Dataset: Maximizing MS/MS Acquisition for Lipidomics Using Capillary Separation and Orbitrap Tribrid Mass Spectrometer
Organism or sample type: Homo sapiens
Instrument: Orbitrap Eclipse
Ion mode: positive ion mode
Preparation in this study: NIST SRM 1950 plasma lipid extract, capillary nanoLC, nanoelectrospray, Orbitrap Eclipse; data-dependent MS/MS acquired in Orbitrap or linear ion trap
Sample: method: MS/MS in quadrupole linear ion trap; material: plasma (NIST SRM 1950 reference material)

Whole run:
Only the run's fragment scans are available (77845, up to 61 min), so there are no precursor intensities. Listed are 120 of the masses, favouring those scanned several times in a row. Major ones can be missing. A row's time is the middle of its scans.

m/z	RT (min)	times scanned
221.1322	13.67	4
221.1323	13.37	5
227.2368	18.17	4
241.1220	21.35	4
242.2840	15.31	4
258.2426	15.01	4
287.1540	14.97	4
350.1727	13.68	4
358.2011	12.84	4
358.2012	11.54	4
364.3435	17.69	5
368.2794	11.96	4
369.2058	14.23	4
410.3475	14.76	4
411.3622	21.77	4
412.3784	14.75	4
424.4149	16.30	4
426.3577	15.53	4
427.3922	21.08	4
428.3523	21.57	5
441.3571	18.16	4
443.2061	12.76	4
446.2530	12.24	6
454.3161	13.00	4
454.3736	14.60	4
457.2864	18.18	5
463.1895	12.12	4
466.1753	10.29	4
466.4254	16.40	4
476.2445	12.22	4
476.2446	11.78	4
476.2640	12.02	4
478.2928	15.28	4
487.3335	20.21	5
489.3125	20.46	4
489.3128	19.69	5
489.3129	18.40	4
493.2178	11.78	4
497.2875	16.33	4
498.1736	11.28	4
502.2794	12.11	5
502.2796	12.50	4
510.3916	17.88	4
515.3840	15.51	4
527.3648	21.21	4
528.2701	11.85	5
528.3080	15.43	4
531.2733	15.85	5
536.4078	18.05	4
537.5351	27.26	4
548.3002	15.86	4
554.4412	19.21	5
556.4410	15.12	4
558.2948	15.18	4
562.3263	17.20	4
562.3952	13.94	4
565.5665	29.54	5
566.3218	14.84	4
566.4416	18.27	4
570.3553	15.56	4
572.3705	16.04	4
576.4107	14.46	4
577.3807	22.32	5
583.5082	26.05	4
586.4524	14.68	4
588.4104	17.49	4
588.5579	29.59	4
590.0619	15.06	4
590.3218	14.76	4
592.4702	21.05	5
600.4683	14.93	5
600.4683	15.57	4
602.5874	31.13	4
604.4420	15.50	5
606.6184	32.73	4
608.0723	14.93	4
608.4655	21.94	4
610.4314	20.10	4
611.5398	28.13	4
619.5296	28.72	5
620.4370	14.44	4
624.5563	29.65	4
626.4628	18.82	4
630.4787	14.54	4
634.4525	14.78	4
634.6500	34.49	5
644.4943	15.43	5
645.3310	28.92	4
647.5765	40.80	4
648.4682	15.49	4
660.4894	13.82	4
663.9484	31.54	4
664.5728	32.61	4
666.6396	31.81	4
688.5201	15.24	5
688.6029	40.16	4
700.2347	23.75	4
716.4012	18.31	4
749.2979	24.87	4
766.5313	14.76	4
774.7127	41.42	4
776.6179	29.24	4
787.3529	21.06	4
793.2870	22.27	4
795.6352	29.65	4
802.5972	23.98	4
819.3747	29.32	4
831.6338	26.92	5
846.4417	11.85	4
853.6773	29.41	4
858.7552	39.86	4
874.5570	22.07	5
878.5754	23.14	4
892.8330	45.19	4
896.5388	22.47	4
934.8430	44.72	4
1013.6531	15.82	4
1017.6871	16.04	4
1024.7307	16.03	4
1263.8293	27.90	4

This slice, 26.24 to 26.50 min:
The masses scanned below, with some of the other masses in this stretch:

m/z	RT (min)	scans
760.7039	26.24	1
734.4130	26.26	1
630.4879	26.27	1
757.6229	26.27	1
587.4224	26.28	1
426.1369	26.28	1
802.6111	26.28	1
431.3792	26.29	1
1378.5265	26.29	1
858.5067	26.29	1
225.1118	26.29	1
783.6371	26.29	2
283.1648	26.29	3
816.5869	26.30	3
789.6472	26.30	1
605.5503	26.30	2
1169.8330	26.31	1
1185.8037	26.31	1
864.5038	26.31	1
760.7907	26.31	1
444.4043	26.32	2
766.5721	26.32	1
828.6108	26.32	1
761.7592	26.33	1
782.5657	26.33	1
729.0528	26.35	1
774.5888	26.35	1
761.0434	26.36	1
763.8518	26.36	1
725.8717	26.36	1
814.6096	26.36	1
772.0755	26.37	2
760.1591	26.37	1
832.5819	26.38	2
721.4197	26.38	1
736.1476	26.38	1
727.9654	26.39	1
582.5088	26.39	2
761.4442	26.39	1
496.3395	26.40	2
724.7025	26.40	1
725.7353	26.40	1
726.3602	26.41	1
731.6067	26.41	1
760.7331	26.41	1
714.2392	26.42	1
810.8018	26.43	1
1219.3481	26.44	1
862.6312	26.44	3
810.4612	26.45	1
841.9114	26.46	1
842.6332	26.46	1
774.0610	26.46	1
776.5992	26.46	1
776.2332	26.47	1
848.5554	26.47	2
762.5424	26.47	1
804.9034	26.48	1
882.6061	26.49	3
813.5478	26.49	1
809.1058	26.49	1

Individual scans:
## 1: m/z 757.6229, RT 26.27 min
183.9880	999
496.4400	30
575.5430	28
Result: Candidate ion formulas, none certain: C43H86N2O6P+, score 0.22.

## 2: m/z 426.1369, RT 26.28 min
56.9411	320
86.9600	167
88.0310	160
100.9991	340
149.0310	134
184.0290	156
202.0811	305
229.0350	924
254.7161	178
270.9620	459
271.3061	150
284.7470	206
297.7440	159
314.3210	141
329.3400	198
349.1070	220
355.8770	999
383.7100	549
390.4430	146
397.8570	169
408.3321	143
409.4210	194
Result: No annotation.

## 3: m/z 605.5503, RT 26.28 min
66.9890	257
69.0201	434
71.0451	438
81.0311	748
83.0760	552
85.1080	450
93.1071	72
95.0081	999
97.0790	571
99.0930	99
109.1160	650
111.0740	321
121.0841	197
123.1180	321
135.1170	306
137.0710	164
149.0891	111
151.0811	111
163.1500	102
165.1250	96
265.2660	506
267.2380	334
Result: Best ion formula, uncertain: C39H73O4+.

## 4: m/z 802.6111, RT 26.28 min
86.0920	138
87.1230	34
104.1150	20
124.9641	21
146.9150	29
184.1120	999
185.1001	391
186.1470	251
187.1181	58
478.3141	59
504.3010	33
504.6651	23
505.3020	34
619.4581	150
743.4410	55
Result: Tentatively the lipid PC O-40:6 (C48H86NO7P, [M+H-H2O]+). (p = 0.57).
Annotated peaks: 184.1120 = C13H14N+

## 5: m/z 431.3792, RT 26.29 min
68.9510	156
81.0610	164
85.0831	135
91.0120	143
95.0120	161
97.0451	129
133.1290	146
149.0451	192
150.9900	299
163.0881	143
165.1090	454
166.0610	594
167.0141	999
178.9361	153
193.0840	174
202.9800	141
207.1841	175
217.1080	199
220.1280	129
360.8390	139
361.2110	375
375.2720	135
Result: Not annotated.

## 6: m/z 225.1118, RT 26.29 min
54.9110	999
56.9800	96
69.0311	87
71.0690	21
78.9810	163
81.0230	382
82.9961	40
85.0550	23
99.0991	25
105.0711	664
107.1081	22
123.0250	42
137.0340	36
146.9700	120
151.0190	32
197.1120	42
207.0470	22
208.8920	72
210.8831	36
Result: Composition C12H17O4+; not identified further. A better scan would help confirm this.

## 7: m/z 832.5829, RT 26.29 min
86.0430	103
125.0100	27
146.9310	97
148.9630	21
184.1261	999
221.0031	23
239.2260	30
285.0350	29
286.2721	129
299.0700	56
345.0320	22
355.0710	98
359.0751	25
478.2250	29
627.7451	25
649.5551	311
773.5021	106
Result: Composition C46H84NNaO8P+; not identified further. A better scan would help confirm this.

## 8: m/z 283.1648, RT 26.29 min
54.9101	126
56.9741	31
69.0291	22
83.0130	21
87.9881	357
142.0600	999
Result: Best ion formula, uncertain: C14H23N2O4+. A better scan would help confirm this. Some main peaks are unassigned, so the spectrum may be mixed.

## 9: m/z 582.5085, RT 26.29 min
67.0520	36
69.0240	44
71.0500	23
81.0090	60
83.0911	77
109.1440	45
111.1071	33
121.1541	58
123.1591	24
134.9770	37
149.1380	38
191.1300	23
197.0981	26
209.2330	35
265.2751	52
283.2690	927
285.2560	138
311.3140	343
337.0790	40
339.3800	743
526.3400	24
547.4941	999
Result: Best ion formula, uncertain: C35H68NO5+. A better scan would help confirm this.

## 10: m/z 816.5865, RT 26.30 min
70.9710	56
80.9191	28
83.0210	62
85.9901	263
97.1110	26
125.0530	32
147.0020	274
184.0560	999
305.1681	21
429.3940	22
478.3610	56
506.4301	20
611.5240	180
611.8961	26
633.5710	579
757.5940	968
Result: Best ion formula, uncertain: C46H84NNaO7P+. A better scan would help confirm this.

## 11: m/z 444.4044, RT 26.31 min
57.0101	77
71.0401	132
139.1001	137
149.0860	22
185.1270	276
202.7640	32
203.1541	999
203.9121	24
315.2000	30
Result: Composition C26H54NO4+; not identified further. A better scan would help confirm this. Some main peaks are unassigned, so the spectrum may be mixed.

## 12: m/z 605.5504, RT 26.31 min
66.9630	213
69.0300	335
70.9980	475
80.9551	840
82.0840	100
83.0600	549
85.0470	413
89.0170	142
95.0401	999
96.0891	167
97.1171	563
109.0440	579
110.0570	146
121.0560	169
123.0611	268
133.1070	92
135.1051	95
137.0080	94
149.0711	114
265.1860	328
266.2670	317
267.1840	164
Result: Best ion formula, uncertain: C39H73O4+. A better scan would help confirm this. Some main peaks are unassigned, so the spectrum may be mixed.

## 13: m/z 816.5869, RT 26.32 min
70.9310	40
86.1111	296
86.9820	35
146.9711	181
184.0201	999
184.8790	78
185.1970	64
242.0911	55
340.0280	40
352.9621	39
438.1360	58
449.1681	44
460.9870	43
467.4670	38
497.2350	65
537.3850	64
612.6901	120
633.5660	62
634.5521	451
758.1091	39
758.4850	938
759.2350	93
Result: Best ion formula, uncertain: C46H84NNaO7P+. A better scan would help confirm this.

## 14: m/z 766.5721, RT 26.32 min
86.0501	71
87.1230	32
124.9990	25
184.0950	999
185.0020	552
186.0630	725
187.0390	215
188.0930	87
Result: Best ion formula, uncertain: C44H81NO7P+. A better scan would help confirm this.

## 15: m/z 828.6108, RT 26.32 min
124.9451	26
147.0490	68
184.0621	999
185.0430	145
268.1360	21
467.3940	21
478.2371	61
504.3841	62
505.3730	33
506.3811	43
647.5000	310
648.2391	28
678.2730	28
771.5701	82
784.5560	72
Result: Best ion formula, uncertain: C46H87NO9P+. This ion alone may not settle the call.

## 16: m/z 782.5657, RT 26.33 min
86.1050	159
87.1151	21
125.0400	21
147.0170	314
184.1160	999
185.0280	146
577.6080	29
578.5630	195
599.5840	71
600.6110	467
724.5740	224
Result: Composition C42H82NNaO8P+; not identified further. A better scan would help confirm this.

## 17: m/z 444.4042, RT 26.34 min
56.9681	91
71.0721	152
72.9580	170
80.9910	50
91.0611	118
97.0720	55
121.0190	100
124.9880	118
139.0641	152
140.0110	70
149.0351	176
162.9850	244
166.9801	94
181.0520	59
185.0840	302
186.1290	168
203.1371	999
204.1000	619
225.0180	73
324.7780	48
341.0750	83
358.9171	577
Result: Composition C26H54NO4+; not identified further. A better scan would help confirm this. Some main peaks are unassigned, so the spectrum may be mixed.

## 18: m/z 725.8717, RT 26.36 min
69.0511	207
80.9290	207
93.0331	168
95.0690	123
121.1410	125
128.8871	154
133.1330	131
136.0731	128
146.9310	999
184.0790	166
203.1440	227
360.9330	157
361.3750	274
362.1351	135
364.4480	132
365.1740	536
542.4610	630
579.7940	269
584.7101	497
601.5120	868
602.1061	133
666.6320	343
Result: No annotation.

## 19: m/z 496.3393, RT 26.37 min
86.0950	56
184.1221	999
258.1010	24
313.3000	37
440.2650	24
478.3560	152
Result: Best ion formula, uncertain: C24H51NO7P+. A better scan would help confirm this. Some main peaks are unassigned, so the spectrum may be mixed.

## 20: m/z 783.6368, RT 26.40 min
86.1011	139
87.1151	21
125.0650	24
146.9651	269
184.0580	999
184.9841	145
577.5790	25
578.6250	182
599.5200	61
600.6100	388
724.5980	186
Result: Best ion formula, uncertain: C45H88N2O6P+. This ion alone may not settle the call. Some main peaks are unassigned, so the spectrum may be mixed.

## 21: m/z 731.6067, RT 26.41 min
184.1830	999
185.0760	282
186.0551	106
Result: Best ion formula, uncertain: C41H84N2O6P+.

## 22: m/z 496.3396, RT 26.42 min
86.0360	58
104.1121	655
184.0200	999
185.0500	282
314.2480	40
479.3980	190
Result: Composition C24H51NO7P+; not identified further. A better scan would help confirm this. Some main peaks are unassigned, so the spectrum may be mixed.

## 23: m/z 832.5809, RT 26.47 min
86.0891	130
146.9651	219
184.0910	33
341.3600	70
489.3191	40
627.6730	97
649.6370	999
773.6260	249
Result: Likely formula C46H84NO8P ([M+Na]+, ion C46H84NNaO8P+). A better scan would help confirm this. (p = 0.88)

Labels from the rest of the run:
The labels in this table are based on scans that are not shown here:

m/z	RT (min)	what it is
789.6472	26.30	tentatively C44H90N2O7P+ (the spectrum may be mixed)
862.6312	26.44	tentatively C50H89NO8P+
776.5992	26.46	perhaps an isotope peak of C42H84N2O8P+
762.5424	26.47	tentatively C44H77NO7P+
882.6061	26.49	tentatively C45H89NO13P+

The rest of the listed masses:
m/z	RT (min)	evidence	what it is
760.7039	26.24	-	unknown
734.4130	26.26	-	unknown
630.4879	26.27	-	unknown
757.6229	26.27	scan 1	unknown
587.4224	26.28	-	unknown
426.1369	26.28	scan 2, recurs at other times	unknown (perhaps background, or a peak's tail)
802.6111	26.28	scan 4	tentatively PC O-40:6, C48H86NO7P [M+H-H2O]+
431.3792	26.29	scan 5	unknown
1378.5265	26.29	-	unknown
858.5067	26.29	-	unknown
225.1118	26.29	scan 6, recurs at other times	probably C12H17O4+ (perhaps background, or a peak's tail)
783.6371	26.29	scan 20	tentatively C45H88N2O6P+ (the spectrum may be mixed)
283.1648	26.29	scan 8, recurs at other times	tentatively C14H23N2O4+ (the spectrum may be mixed) (perhaps background, or a peak's tail)
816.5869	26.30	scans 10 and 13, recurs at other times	tentatively C46H84NNaO7P+ (perhaps background, or a peak's tail)
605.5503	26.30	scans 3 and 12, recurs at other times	tentatively C39H73O4+ (perhaps background, or a peak's tail)
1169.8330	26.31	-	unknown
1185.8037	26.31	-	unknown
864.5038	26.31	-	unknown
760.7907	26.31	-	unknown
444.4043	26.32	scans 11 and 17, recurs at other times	probably C26H54NO4+ (the spectrum may be mixed) (perhaps background, or a peak's tail)
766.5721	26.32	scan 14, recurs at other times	tentatively C44H81NO7P+ (perhaps background, or a peak's tail)
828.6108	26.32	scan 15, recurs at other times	tentatively C46H87NO9P+ (perhaps background, or a peak's tail)
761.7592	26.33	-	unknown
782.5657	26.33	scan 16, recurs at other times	probably C42H82NNaO8P+ (perhaps background, or a peak's tail)
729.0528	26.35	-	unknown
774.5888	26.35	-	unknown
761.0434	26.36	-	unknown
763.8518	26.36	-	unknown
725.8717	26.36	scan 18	unknown
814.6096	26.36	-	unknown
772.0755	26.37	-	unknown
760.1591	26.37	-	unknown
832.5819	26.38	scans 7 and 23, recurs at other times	probably C46H84NO8P [M+Na]+ (perhaps background, or a peak's tail)
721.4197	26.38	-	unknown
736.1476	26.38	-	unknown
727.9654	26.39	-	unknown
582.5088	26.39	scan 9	tentatively C35H68NO5+
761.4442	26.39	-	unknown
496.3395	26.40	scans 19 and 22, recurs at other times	tentatively C24H51NO7P+ (the spectrum may be mixed) (perhaps background, or a peak's tail)
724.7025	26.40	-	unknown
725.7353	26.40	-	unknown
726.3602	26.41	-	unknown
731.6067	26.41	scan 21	tentatively C41H84N2O6P+
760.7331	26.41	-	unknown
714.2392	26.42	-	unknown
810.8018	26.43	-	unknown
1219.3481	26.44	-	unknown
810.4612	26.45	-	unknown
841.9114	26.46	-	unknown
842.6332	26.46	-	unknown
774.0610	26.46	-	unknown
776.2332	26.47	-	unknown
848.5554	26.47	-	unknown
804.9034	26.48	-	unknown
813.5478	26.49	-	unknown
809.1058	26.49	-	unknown